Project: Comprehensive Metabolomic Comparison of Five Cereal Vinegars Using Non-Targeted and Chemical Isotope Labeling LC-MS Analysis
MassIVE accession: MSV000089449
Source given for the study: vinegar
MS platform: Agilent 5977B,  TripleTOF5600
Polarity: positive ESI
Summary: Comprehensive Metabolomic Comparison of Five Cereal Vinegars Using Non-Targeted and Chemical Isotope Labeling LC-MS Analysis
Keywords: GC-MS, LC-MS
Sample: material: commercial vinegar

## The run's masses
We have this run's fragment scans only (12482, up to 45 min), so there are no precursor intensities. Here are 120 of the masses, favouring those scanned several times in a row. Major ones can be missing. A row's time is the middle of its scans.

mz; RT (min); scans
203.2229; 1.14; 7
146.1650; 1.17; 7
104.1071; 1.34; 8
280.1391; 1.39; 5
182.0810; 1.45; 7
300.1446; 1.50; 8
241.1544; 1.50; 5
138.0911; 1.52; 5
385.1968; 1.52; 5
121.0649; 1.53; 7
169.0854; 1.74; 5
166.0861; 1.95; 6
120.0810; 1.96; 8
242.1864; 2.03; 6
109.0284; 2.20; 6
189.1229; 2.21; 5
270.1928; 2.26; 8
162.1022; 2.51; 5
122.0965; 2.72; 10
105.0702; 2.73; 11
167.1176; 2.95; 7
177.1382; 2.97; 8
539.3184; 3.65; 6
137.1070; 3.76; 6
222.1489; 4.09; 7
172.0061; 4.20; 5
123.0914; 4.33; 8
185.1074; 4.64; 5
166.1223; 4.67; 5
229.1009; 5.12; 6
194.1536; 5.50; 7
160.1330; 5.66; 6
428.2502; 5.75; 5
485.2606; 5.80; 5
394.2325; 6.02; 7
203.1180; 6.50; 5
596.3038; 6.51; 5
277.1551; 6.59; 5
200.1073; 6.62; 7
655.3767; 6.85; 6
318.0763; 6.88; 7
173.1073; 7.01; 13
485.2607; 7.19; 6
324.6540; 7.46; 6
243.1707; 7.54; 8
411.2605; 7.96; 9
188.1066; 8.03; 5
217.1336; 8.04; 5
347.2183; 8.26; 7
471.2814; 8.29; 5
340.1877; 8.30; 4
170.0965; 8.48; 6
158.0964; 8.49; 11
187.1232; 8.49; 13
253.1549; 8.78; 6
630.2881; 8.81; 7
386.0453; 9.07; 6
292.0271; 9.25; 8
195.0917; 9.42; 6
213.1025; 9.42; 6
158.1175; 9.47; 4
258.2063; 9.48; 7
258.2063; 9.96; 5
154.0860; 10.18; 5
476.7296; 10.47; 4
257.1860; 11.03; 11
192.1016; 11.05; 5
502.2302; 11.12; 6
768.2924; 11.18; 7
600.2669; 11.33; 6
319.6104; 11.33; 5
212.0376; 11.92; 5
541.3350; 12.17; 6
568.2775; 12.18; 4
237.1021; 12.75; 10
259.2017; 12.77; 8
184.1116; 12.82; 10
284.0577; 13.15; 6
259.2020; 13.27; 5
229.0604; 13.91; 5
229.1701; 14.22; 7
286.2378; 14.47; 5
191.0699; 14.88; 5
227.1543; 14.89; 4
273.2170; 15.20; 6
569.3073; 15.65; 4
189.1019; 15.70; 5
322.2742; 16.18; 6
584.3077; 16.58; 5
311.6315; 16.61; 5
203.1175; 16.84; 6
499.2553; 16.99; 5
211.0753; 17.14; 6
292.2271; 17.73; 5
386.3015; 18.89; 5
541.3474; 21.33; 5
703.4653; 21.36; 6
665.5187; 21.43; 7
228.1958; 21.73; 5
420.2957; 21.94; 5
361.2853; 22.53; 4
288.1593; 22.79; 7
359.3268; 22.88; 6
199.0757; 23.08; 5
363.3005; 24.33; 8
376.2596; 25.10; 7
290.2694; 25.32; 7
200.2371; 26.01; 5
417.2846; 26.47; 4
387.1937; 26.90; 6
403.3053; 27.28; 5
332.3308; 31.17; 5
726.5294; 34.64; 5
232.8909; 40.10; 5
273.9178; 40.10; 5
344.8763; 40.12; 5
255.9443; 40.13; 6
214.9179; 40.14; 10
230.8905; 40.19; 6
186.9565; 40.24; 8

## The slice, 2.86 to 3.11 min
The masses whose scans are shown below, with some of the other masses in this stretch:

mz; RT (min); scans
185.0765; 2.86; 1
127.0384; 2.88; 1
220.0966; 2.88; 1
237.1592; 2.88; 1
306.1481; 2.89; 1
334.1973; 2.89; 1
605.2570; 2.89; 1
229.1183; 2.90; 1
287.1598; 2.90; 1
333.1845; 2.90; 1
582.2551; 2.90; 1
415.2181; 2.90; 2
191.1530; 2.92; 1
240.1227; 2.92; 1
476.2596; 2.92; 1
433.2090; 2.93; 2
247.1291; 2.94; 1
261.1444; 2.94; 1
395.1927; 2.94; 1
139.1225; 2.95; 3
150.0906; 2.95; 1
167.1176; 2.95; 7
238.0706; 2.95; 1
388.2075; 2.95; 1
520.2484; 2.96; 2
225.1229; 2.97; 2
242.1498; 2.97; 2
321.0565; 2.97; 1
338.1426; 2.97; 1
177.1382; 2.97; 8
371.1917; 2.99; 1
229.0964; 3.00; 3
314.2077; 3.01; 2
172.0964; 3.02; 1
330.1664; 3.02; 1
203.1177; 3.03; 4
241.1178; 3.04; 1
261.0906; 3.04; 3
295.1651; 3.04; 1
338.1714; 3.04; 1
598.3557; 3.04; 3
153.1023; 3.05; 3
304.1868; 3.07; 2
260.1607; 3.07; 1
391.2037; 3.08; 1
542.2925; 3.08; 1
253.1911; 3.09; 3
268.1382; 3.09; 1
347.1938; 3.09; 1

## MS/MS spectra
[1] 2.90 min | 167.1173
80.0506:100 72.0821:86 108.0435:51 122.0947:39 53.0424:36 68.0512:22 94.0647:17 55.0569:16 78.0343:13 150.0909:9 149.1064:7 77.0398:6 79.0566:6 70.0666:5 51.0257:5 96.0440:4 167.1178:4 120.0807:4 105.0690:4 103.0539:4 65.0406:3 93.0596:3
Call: Ion C9H15N2O+, likely [M+H]+ of C9H14N2O; structure open. (p = 0.99).
Fragment ions:
- 72.0821 C4H10N+ (loss of C5H5NO)
- 77.0398 C6H5+ (loss of C3H10N2O)
- 78.0343 C5H4N+ (loss of C4H11NO)
- 80.0506 C5H6N+ (loss of C4H9NO)
- 94.0647 C6H8N+ (loss of C3H7NO)
- 96.0440 C5H6NO+ (loss of C4H9N)
- 120.0807 C8H10N+ (loss of CH5NO)
- 150.0909 C9H12NO+ (loss of NH3)
- 167.1178 C9H15N2O+ precursor

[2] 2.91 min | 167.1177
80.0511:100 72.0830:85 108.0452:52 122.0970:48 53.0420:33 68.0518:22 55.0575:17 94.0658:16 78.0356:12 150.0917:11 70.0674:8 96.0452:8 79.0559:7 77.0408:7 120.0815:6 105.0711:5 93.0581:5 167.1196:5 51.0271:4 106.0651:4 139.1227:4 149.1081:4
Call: Precursor loses NH3 to 150.0917, CH3NO to 122.0970, C3H9N to 108.0452. By mass alone: 122.0970 C8H12N+, 120.0815 C8H10N+, 108.0452 C6H6NO+, 96.0452 C5H6NO+, 94.0658 C6H8N+.

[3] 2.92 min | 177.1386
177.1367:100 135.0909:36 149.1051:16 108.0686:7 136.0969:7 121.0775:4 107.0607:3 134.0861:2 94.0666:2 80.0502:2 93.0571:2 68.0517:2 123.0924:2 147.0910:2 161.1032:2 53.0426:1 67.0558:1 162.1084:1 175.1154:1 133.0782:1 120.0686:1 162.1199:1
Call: Precursor loses C4H8 to 121.0775. By mass alone: 107.0607 C6H7N2+, 80.0502 C5H6N+.

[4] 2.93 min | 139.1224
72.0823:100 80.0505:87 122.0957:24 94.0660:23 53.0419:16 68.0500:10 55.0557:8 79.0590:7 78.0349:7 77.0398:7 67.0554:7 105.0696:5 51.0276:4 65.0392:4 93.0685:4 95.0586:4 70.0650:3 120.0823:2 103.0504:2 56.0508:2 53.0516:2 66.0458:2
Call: Ion C8H15N2+, likely [M+H]+ of C8H14N2; structure open. A better scan would help confirm this. (p = 0.84).
Fragment ions:
- 67.0554 C5H7+ (loss of C3H8N2)
- 68.0500 C4H6N+ (loss of C4H9N)
- 80.0505 C5H6N+ (loss of C3H9N)
- 94.0660 C6H8N+ (loss of C2H7N)
- 122.0957 C8H12N+ (loss of NH3)

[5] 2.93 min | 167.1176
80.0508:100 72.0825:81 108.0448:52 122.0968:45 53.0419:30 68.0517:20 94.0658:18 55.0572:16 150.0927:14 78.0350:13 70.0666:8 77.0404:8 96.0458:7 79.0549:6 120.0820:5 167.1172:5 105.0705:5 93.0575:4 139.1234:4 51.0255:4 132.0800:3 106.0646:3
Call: Ion C9H15N2O+, likely [M+H]+ of C9H14N2O; structure open. (p = 0.99).
Fragment ions:
- 78.0350 C5H4N+ (loss of C4H11NO)
- 79.0549 C6H7+ (loss of C3H8N2O)
- 80.0508 C5H6N+ (loss of C4H9NO)
- 94.0658 C6H8N+ (loss of C3H7NO)
- 96.0458 C5H6NO+ (loss of C4H9N)
- 105.0705 C8H9+ (loss of CH6N2O)
- 108.0448 C6H6NO+ (loss of C3H9N)
- 120.0820 C8H10N+ (loss of CH5NO)
- 122.0968 C8H12N+ (loss of CH3NO)
- 139.1234 C8H15N2+ (loss of CO)
- 150.0927 C9H12NO+ (loss of NH3)
- 167.1172 C9H15N2O+ precursor

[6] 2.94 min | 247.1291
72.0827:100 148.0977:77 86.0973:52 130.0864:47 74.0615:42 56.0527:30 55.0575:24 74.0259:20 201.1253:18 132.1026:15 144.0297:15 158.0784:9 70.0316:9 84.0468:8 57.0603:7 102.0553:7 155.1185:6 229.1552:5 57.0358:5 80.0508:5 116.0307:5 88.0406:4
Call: Ion C10H19N2O5+, likely [M+H]+ of C10H18N2O5; structure open. (p = 0.89).
Fragment ions:
- 80.0508 C5H6N+
- 86.0973 C5H12N+
- 102.0553 C4H8NO2+
- 130.0864 C6H12NO2+
- 132.1026 C6H14NO2+
- 144.0297 C5H6NO4+
- 148.0977 C6H14NO3+ (loss of C4H5NO2)
- 155.1185 C8H15N2O+ (loss of C2H4O4)
- 201.1253 C9H17N2O3+ (loss of CH2O2)

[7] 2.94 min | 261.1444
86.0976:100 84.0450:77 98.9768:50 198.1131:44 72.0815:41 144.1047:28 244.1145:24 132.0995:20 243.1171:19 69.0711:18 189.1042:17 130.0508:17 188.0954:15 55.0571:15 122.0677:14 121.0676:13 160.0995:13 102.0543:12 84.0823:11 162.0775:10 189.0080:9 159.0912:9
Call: [M+H]+ of C11H20N2O5; a weak lead is gamma-Glutamylleucine, CC(C)CC(NC(=O)CCC(N)C(=O)O)C(=O)O or something close to it. (p = 0.57). Likely class: Carboxylic acids and derivatives.
Possible structures for C11H20N2O5 [M+H]+ (probability):
- gamma-Glu-Ile, CCC(C)C(NC(=O)CCC(N)C(=O)O)C(=O)O, p=0.27
- gamma-Glutamylleucine, CC(C)CC(NC(=O)CCC(N)C(=O)O)C(=O)O, p=0.27
- Glu-Leu, CC(C)CC(NC(=O)C(N)CCC(=O)O)C(=O)O, p=0.04
- 2-[[(4S)-4-amino-4-carboxybutanoyl]amino]hexanoic acid, CCCCC(NC(=O)CCC(N)C(=O)O)C(=O)O, p=0.03
- something else, p=0.39
Fragment ions:
- 69.0711 C5H9+
- 72.0815 C4H10N+
- 84.0450 C4H6NO+
- 86.0976 C5H12N+
- 102.0543 C4H8NO2+
- 130.0508 C5H8NO3+
- 159.0912 C10H11N2+
- 160.0995 C10H12N2+•
- 162.0775 C6H12NO4+ (loss of C5H9NO)
- 188.0954 C11H12N2O+•
- 198.1131 C10H16NO3+ (loss of CH5NO2)

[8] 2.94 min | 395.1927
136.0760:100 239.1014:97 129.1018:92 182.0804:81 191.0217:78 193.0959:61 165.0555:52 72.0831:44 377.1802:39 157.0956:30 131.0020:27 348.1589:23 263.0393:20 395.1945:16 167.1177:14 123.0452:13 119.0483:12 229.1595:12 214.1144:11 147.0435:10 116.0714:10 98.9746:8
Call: Ion C18H27N4O6+, likely [M+H]+ of C18H26N4O6; structure open. (p = 1.00). Likely class: Polypeptides.
Possible structures for C18H26N4O6 [M+H]+ (probability):
- CC(C)C(NC(=O)CN)C(=O)NCC(=O)NC(Cc1ccc(O)cc1)C(=O)O (in silico), p=0.14
- something else, p=0.86
Fragment ions:
- 116.0714 C5H10NO2+
- 119.0483 C6H5N3+•
- 123.0452 C7H7O2+
- 129.1018 C6H13N2O+
- 136.0760 C8H10NO+
- 147.0435 C9H7O2+
- 165.0555 C9H9O3+
- 167.1177 C9H15N2O+
- 182.0804 C7H10N4O2+•
- 229.1595 C16H21O+
- 348.1589 C17H22N3O5+ (loss of CH5NO)
- 395.1945 C18H27N4O6+ precursor

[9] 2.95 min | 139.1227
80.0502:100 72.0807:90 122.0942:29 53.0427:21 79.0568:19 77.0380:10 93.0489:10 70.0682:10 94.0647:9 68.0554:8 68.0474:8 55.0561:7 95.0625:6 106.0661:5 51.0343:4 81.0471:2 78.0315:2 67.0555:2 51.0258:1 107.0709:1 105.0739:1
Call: Ion C8H15N2+, likely [M+H]+ of C8H14N2; structure open. A better scan would help confirm this. (p = 0.84).
Fragment ions:
- 72.0807 C4H10N+ (loss of C4H5N)
- 80.0502 C5H6N+ (loss of C3H9N)
- 94.0647 C6H8N+ (loss of C2H7N)

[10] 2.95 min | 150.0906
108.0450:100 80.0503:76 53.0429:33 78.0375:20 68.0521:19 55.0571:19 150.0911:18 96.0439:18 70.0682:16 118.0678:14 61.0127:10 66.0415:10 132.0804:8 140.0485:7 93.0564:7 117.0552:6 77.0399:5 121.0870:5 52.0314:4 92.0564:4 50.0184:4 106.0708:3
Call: Appears at about the same time as scan 1, and the two masses fit one molecule, C9H14N2O, as [M+H]+ there and [M+H-NH3]+ here. So this ion is probably C9H12NO+.
Fragment ions:
- 77.0399 C6H5+ (loss of C3H7NO)
- 80.0503 C5H6N+ (loss of C4H6O)
- 96.0439 C5H6NO+ (loss of C4H6)
- 108.0450 C6H6NO+ (loss of C3H6)
- 132.0804 C9H10N+ (loss of H2O)
- 150.0911 C9H12NO+ precursor

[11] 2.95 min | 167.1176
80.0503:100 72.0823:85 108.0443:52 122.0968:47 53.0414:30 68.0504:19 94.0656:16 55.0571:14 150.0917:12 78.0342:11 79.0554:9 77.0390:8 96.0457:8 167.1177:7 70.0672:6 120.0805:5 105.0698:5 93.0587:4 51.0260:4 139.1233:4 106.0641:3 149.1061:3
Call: Ion C9H15N2O+, likely [M+H]+ of C9H14N2O; structure open. (p = 0.99).
Fragment ions:
- 68.0504 C4H6N+ (loss of C5H9NO)
- 77.0390 C6H5+ (loss of C3H10N2O)
- 78.0342 C5H4N+ (loss of C4H11NO)
- 79.0554 C6H7+ (loss of C3H8N2O)
- 80.0503 C5H6N+ (loss of C4H9NO)
- 94.0656 C6H8N+ (loss of C3H7NO)
- 96.0457 C5H6NO+ (loss of C4H9N)
- 105.0698 C8H9+ (loss of CH6N2O)
- 108.0443 C6H6NO+ (loss of C3H9N)
- 120.0805 C8H10N+ (loss of CH5NO)
- 122.0968 C8H12N+ (loss of CH3NO)
- 150.0917 C9H12NO+ (loss of NH3)
- 167.1177 C9H15N2O+ precursor

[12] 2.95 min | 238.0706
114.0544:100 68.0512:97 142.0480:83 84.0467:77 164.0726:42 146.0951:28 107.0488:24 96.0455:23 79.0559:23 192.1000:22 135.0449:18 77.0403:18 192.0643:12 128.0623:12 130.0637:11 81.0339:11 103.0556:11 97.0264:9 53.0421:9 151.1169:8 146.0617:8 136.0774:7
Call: By mass alone: 103.0556 C8H7+, 96.0455 C5H6NO+.

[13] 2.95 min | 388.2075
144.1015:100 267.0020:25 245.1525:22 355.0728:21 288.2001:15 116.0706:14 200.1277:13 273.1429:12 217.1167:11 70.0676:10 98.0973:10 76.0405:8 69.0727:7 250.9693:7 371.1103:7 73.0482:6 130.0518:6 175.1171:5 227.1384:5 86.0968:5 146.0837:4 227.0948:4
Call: By mass alone: 116.0706 C5H10NO2+, 98.0973 C6H12N+, 76.0405 C2H6NO2+.

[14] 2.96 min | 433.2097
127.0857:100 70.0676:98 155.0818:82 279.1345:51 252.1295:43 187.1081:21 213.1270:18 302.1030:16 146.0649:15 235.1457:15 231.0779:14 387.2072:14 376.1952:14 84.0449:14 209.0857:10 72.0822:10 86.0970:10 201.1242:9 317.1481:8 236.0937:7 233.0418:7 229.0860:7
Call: Precursor loses CH2O2 to 387.2072. By mass alone: 86.0970 C5H12N+, 84.0449 C4H6NO+.

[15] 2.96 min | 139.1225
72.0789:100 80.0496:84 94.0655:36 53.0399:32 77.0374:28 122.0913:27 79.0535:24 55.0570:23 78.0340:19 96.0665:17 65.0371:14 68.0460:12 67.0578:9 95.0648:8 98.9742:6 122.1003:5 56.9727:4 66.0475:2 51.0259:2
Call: Best ion formula, uncertain: C8H15N2+. A better scan would help confirm this. Much of the strong signal is not assigned to this ion.

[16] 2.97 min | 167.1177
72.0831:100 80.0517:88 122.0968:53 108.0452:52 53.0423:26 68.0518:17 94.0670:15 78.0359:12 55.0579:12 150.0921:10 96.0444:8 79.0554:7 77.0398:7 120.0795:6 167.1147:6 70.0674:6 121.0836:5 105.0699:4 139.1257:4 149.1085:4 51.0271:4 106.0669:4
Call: Precursor loses CH3NO to 122.0968, C3H9N to 108.0452. By mass alone: 122.0968 C8H12N+, 108.0452 C6H6NO+, 79.0554 C6H7+, 77.0398 C6H5+.

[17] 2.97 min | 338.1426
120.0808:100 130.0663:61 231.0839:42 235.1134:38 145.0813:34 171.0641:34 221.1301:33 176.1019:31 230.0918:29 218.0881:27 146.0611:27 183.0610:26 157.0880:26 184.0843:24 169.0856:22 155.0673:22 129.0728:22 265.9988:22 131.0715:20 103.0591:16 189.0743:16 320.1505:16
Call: By mass alone: 130.0663 C9H8N+, 120.0808 C8H10N+. Often a marker: 130.0663 (indole methylene), 120.0808 (phenylalanine immonium); isomers are possible.

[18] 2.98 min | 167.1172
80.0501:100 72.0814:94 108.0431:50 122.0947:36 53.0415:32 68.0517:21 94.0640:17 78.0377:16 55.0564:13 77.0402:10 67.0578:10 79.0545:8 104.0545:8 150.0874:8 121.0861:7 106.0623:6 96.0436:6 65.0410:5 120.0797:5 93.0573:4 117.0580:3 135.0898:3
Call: Precursor loses C3H9N to 108.0431. By mass alone: 121.0861 C5H13O3+, 80.0501 C5H6N+, 79.0545 C6H7+, 72.0814 C4H10N+.

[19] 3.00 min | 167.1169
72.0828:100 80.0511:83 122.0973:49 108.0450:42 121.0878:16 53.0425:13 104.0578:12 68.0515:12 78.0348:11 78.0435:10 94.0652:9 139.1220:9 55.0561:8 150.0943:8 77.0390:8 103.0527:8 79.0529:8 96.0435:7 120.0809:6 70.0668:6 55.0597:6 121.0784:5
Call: By mass alone: 122.0973 C8H12N+, 120.0809 C8H10N+, 94.0652 C6H8N+, 77.0390 C6H5+.

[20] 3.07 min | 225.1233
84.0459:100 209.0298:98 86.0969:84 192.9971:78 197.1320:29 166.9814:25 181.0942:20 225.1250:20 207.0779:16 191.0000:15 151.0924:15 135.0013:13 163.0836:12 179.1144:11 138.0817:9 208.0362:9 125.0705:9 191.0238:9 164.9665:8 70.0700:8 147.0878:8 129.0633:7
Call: Ion C11H17N2O3+, likely [M+H]+ of C11H16N2O3; structure open. Much of the strong signal is not assigned to this ion.

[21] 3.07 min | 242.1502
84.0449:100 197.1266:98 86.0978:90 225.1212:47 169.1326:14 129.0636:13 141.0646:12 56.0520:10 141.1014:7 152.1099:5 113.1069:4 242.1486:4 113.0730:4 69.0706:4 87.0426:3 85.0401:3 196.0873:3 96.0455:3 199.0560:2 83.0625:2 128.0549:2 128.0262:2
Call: The ion is C11H20N3O3+. A better scan would help confirm this.

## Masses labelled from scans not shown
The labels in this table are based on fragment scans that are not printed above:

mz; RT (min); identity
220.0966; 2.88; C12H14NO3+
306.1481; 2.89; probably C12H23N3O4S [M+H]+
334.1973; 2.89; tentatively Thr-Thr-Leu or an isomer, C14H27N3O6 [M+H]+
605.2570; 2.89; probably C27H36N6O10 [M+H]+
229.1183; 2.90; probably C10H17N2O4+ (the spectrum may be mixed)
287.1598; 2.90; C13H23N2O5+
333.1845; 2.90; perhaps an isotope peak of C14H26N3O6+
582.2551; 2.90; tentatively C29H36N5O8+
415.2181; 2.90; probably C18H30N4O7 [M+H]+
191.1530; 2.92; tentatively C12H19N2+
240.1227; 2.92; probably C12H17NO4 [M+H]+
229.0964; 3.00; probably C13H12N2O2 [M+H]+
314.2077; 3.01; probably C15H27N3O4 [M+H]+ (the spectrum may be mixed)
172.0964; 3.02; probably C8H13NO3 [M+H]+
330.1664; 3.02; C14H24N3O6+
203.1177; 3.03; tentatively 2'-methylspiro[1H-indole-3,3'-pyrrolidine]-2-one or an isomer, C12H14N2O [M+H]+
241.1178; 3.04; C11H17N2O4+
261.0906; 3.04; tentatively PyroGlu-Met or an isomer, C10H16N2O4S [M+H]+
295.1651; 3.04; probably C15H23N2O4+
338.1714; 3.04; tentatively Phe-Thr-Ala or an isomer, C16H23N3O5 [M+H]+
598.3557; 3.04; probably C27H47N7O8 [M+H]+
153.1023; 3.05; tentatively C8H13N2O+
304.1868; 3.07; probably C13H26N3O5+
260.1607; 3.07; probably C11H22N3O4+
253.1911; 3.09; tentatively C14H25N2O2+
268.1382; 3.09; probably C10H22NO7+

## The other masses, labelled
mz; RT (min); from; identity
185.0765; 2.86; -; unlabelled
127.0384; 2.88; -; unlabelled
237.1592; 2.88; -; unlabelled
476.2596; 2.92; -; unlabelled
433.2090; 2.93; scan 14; unlabelled
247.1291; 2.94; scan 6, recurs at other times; probably C10H18N2O5 [M+H]+ (perhaps background, or a peak's tail)
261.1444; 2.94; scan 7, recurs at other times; tentatively gamma-Glutamylleucine or an isomer, C11H20N2O5 [M+H]+ (perhaps background, or a peak's tail)
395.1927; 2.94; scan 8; probably C18H26N4O6 [M+H]+
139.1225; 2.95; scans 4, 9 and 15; probably C8H14N2 [M+H]+
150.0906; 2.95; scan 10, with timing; probably [M+H-NH3]+ of the molecule that gives 167.1176 (C9H14N2O)
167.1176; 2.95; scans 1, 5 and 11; probably C9H14N2O [M+H]+
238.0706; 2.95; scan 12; unlabelled
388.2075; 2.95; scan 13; unlabelled
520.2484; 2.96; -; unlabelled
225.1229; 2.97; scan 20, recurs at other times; probably C11H16N2O3 [M+H]+ (the spectrum may be mixed) (perhaps background, or a peak's tail)
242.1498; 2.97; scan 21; probably C11H20N3O3+
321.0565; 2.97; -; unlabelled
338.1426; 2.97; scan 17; unlabelled
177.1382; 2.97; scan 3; unlabelled
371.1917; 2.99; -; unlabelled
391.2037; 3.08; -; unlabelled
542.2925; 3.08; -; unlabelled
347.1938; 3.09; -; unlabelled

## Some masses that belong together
- At 2.95 min, 2 masses probably come from one molecule, C9H14N2O: 167.1176 [M+H]+ and 150.0906 [M+H-NH3]+.